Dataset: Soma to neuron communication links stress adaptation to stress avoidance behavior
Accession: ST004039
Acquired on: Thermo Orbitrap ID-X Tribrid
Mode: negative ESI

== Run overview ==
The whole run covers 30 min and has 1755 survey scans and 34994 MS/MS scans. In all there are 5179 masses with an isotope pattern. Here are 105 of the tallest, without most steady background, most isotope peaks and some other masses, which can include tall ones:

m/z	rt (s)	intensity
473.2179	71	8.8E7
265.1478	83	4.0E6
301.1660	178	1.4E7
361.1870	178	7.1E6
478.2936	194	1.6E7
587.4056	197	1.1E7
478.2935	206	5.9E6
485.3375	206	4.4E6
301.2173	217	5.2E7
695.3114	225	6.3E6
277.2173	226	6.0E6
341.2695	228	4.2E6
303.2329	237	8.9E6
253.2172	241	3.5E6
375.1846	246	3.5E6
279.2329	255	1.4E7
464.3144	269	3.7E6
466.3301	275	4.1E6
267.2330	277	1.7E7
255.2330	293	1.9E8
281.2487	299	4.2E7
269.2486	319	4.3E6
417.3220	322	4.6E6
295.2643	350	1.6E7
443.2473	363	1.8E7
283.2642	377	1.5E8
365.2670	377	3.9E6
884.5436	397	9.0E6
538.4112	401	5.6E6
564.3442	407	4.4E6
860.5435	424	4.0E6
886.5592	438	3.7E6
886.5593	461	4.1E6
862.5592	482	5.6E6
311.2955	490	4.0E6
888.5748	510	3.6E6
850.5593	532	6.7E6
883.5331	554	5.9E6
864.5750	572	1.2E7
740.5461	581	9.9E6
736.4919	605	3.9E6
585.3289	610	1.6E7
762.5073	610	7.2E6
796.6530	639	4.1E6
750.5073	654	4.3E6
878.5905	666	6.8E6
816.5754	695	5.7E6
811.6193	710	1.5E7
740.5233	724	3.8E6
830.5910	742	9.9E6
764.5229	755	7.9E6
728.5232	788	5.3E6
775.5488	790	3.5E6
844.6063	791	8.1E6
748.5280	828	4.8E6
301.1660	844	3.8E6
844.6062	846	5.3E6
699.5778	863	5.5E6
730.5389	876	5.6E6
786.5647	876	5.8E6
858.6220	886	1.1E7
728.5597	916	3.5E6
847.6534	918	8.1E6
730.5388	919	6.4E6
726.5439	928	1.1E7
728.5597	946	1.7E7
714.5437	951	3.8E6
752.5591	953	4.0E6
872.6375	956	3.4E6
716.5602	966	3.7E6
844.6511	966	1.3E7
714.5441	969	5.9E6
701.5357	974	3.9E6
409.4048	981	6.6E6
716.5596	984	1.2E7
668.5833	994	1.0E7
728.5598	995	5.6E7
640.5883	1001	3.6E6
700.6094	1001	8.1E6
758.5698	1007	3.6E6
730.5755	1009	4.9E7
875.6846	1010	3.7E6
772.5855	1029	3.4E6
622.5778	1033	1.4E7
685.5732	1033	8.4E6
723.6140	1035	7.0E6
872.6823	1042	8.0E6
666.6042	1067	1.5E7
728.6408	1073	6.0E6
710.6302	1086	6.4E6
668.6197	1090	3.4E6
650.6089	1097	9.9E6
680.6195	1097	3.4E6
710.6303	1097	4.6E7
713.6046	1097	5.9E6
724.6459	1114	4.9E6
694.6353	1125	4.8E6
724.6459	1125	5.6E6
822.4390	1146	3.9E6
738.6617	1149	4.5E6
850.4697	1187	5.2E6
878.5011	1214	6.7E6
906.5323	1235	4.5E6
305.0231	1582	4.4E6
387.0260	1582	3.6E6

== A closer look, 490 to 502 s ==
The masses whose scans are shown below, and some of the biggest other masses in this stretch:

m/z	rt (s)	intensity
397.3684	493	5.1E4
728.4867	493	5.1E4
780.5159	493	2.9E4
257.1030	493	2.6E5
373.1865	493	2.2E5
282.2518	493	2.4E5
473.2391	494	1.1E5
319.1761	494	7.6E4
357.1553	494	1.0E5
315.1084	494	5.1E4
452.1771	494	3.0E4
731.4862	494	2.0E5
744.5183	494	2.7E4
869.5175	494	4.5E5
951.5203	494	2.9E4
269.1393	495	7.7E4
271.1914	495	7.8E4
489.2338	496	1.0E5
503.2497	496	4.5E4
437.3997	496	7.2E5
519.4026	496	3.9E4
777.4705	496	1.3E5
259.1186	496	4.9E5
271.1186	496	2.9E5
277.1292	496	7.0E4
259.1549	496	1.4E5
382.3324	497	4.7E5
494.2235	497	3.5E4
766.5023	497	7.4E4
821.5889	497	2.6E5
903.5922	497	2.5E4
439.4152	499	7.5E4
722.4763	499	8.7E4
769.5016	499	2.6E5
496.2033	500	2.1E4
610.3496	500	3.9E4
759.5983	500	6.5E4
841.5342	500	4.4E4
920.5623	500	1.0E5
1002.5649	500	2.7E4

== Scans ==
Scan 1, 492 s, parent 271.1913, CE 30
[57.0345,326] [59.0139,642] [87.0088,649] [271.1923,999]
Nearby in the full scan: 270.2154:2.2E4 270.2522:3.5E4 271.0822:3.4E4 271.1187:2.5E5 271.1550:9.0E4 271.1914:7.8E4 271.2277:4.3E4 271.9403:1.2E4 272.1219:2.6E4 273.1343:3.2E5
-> Composition C15H27O4-; not identified further.
Peak formulas, by exact mass: m/z 57.0345 C3H5O-; m/z 59.0139 C2H3O2-; m/z 87.0088 C3H3O3-; m/z 271.1923 C15H27O4- precursor

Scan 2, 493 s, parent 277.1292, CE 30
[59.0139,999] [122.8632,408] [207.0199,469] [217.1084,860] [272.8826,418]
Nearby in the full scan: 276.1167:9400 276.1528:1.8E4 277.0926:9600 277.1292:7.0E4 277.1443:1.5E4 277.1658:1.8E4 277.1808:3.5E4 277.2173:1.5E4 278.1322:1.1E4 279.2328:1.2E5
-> Composition C12H21O7-; not identified further.
Peak formulas, by exact mass: m/z 59.0139 C2H3O2-; m/z 217.1084 C10H17O5- (loss of C2H4O2)

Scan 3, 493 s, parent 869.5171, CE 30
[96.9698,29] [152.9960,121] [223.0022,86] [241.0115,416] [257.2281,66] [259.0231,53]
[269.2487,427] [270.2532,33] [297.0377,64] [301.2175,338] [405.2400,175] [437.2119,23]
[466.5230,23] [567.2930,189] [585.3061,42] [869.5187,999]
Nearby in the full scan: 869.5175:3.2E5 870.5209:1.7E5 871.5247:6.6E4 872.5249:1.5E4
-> Fragments are those of a phosphatidylinositol. Mass fits PI 17:0_20:5, C46H79O13P, as [M-H]-.
Peak formulas, by exact mass: m/z 96.9698 H2O4P-; m/z 152.9960 C3H6O5P-; m/z 223.0022 C6H8O7P-; m/z 241.0115 C6H10O8P-; m/z 257.2281 C19H29-; m/z 259.0231 C6H12O9P-; m/z 269.2487 C17H33O2-; m/z 297.0377 C9H14O9P-; m/z 301.2175 C20H29O2-; m/z 437.2119 C30H29O3-; m/z 567.2930 C26H48O11P-; m/z 585.3061 C26H50O12P-; m/z 869.5187 C46H78O13P- precursor

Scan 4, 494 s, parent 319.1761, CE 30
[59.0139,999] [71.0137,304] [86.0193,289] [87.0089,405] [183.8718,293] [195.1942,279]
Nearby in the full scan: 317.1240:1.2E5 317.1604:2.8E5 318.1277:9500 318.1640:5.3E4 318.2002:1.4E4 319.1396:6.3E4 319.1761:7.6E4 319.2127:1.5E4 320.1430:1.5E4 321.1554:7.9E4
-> Composition C15H27O7-; not identified further.
Peak formulas, by exact mass: m/z 59.0139 C2H3O2-; m/z 71.0137 C3H3O2-; m/z 87.0089 C3H3O3-

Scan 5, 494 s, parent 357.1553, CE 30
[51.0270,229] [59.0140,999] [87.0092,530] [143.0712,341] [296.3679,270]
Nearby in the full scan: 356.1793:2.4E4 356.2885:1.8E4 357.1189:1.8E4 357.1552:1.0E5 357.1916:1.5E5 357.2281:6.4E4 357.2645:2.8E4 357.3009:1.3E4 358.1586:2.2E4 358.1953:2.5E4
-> Composition C17H25O8-; not identified further.
Peak formulas, by exact mass: m/z 59.0140 C2H3O2-; m/z 87.0092 C3H3O3-; m/z 143.0712 C7H11O3-

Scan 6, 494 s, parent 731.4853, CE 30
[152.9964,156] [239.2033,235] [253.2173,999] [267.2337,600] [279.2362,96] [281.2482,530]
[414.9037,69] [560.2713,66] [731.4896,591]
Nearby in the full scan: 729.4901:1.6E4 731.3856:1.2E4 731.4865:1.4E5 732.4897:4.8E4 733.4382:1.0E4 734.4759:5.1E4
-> Fragments are those of a phosphatidylglycerol (or its isomer BMP). Mass fits PG 16:1_17:1, C39H73O10P, as [M-H]-.
Peak formulas, by exact mass: m/z 152.9964 C3H6O5P-; m/z 253.2173 C16H29O2-; m/z 267.2337 C17H31O2-; m/z 281.2482 C18H33O2-; m/z 731.4896 C39H72O10P- precursor

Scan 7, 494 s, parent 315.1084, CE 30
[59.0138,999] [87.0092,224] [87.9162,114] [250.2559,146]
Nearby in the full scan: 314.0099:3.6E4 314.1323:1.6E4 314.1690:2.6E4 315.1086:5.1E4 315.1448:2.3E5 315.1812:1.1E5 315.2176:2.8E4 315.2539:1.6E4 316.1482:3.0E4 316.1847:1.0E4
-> Composition C14H19O8-; not identified further.
Peak formulas, by exact mass: m/z 59.0138 C2H3O2-; m/z 87.0092 C3H3O3-

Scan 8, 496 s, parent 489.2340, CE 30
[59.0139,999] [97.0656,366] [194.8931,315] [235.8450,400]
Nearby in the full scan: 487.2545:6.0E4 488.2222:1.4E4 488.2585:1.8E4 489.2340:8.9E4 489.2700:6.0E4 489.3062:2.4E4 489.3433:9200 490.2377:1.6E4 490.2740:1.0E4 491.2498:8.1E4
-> Tentative composition C23H37O11-. This ion alone may not settle the call. The spectrum may be mixed.
Peak formulas, by exact mass: m/z 59.0139 C2H3O2-; m/z 97.0656 C6H9O-

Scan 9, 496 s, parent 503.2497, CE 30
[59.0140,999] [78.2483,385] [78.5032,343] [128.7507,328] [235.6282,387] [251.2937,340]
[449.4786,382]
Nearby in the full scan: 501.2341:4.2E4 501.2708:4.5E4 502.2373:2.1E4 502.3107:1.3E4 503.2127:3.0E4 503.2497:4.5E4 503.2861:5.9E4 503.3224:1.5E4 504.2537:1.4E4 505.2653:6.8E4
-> Tentative composition C24H39O11-. This ion alone may not settle the call. Much of the strong signal is not assigned to this ion. The spectrum may be mixed.

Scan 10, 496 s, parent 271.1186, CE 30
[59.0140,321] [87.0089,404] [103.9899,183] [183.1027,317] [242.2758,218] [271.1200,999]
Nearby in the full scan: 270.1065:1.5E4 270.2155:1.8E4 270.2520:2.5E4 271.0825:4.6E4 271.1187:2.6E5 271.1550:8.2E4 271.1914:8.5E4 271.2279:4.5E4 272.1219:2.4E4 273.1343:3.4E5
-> Composition C13H19O6-; not identified further. A better scan would help confirm this. The spectrum may be mixed.
Peak formulas, by exact mass: m/z 59.0140 C2H3O2-; m/z 87.0089 C3H3O3-; m/z 183.1027 C10H15O3- (loss of C3H4O3); m/z 271.1200 C13H19O6- precursor

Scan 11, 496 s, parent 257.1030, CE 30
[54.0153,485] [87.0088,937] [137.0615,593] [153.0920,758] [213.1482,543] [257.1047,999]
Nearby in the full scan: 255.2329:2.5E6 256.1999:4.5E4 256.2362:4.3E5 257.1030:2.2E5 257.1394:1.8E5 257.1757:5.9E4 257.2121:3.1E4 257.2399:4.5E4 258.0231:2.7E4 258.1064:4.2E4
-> Tentative composition C12H17O6-. The spectrum may be mixed.
Peak formulas, by exact mass: m/z 87.0088 C3H3O3-; m/z 137.0615 C8H9O2-; m/z 153.0920 C9H13O2-; m/z 257.1047 C12H17O6- precursor

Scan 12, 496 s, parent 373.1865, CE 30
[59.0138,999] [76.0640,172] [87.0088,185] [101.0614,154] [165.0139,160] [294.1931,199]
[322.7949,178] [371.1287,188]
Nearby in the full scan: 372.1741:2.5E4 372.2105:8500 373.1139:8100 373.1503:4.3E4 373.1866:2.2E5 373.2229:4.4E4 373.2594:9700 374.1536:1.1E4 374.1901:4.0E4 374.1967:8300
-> Tentative composition C18H29O8-.
Peak formulas, by exact mass: m/z 59.0138 C2H3O2-; m/z 87.0088 C3H3O3-; m/z 101.0614 C5H9O2-

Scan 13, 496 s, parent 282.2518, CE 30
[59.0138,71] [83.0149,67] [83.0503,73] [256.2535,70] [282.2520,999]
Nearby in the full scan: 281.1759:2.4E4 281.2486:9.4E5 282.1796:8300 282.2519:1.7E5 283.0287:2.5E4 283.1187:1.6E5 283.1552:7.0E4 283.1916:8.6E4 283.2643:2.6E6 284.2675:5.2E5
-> Composition C18H33O2-; not identified further. What was isolated is the M+1 isotope of that ion.

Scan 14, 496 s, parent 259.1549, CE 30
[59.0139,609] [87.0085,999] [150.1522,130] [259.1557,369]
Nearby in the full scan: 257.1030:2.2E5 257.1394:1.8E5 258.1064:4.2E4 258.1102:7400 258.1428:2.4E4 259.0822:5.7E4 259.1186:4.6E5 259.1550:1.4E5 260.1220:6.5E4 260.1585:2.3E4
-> Composition C13H23O5-; not identified further.
Peak formulas, by exact mass: m/z 59.0139 C2H3O2-; m/z 87.0085 C3H3O3-; m/z 259.1557 C13H23O5- precursor

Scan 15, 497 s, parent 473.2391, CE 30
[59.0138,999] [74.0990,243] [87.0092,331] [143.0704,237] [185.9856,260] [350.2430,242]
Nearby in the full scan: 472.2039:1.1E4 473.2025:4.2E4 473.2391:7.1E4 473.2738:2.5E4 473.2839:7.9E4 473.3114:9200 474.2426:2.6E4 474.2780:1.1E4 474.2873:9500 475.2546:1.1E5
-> Tentative composition C23H37O10-. This ion alone may not settle the call. The spectrum may be mixed.
Peak formulas, by exact mass: m/z 59.0138 C2H3O2-; m/z 87.0092 C3H3O3-; m/z 143.0704 C7H11O3-

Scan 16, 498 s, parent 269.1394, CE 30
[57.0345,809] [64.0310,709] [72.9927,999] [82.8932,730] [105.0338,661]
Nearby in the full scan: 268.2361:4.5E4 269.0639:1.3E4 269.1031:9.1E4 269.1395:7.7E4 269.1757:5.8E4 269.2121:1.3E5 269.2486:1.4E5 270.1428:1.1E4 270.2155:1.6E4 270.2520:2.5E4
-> Composition C14H21O5-; not identified further.
Peak formulas, by exact mass: m/z 57.0345 C3H5O-; m/z 64.0310 C5H4-•; m/z 72.9927 C2HO3-; m/z 105.0338 C7H5O-

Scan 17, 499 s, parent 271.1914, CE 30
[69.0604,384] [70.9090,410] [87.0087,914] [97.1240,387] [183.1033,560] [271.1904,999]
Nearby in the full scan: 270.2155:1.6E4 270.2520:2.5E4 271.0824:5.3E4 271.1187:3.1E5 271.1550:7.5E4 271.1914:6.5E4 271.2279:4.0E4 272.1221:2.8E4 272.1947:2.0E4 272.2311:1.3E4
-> Tentative composition C15H27O4-. The spectrum may be mixed.
Peak formulas, by exact mass: m/z 87.0087 C3H3O3-; m/z 183.1033 C10H15O3- (loss of C5H12O); m/z 271.1904 C15H27O4- precursor

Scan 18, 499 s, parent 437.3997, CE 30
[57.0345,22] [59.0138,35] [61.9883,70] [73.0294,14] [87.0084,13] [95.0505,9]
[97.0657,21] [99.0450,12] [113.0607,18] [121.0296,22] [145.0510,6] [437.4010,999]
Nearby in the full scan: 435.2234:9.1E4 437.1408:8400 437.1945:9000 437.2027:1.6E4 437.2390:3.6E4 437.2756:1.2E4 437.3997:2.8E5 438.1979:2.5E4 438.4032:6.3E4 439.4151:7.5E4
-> No formula scored well. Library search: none.

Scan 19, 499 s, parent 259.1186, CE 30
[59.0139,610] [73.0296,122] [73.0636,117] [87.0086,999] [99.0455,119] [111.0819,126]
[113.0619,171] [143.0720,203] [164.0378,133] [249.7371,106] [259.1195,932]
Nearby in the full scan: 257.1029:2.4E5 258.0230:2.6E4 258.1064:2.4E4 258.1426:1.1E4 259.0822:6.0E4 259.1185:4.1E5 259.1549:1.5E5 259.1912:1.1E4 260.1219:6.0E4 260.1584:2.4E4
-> Composition C12H19O6-; not identified further.
Peak formulas, by exact mass: m/z 59.0139 C2H3O2-; m/z 73.0296 C3H5O2-; m/z 87.0086 C3H3O3-; m/z 99.0455 C5H7O2-; m/z 111.0819 C7H11O-; m/z 143.0720 C7H11O3-; m/z 259.1195 C12H19O6- precursor

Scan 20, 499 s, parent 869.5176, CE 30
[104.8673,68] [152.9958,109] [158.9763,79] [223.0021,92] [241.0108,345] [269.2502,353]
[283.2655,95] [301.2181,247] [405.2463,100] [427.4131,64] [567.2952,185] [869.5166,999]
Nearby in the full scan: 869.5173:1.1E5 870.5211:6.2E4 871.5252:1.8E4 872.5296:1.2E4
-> PI 17:0_20:5, C46H79O13P, [M-H]-; phosphatidylinositol by its class-specific fragments.
Peak formulas, by exact mass: m/z 152.9958 C3H6O5P-; m/z 223.0021 C6H8O7P-; m/z 301.2181 C20H29O2-; m/z 567.2952 C26H48O11P-; m/z 869.5166 C46H78O13P- precursor

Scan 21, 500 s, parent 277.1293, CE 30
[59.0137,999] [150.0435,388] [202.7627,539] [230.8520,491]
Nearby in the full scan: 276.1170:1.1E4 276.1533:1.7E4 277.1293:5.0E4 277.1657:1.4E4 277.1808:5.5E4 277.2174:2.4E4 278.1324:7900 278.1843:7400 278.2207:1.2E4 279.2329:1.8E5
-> Tentative composition C12H21O7-. A better scan would help confirm this. The spectrum may be mixed.

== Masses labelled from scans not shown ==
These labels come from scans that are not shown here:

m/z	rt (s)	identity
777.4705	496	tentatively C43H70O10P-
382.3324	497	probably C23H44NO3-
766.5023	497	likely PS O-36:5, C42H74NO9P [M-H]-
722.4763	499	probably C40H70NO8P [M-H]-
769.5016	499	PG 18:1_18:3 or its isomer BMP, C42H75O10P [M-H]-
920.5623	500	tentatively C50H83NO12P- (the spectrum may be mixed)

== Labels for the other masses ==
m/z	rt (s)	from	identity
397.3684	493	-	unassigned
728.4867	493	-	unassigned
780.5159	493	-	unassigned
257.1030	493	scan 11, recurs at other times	tentatively C12H17O6- (the spectrum may be mixed) (perhaps background, or a peak's tail)
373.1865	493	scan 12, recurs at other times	tentatively C18H29O8- (perhaps background, or a peak's tail)
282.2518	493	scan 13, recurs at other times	perhaps an isotope peak of C18H33O2- (perhaps background, or a peak's tail)
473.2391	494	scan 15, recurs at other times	tentatively C23H37O10- (the spectrum may be mixed) (perhaps background, or a peak's tail)
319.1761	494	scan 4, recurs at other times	C15H27O7- (perhaps background, or a peak's tail)
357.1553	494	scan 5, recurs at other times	C17H25O8- (perhaps background, or a peak's tail)
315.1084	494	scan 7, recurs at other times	C14H19O8- (perhaps background, or a peak's tail)
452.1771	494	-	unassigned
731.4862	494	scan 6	PG 16:1_17:1 or its isomer BMP, C39H73O10P [M-H]-
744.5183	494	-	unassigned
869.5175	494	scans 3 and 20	PI 17:0_20:5, C46H79O13P [M-H]-
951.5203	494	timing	probably [M-H+CH3COONa]- of the molecule that gives 869.5175 (PI 17:0_20:5)
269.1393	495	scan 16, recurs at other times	C14H21O5- (perhaps background, or a peak's tail)
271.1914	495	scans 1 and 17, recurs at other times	C15H27O4- (perhaps background, or a peak's tail)
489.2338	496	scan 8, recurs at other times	tentatively C23H37O11- (the spectrum may be mixed) (perhaps background, or a peak's tail)
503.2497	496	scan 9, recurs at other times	tentatively C24H39O11- (the spectrum may be mixed) (perhaps background, or a peak's tail)
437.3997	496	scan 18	unassigned
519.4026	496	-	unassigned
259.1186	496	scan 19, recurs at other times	C12H19O6- (perhaps background, or a peak's tail)
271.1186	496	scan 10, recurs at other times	probably C13H19O6- (the spectrum may be mixed) (perhaps background, or a peak's tail)
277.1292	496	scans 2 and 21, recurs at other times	C12H21O7- (perhaps background, or a peak's tail)
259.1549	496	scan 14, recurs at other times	C13H23O5- (perhaps background, or a peak's tail)
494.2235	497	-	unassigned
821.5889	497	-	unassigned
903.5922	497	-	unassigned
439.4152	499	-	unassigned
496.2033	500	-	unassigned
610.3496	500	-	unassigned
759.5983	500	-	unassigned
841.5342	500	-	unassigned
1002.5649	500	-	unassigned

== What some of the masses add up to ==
- At 494 s, 2 masses probably come from one molecule, PI 17:0_20:5 (C46H79O13P): 869.5175 [M-H]- and 951.5203 [M-H+CH3COONa]-.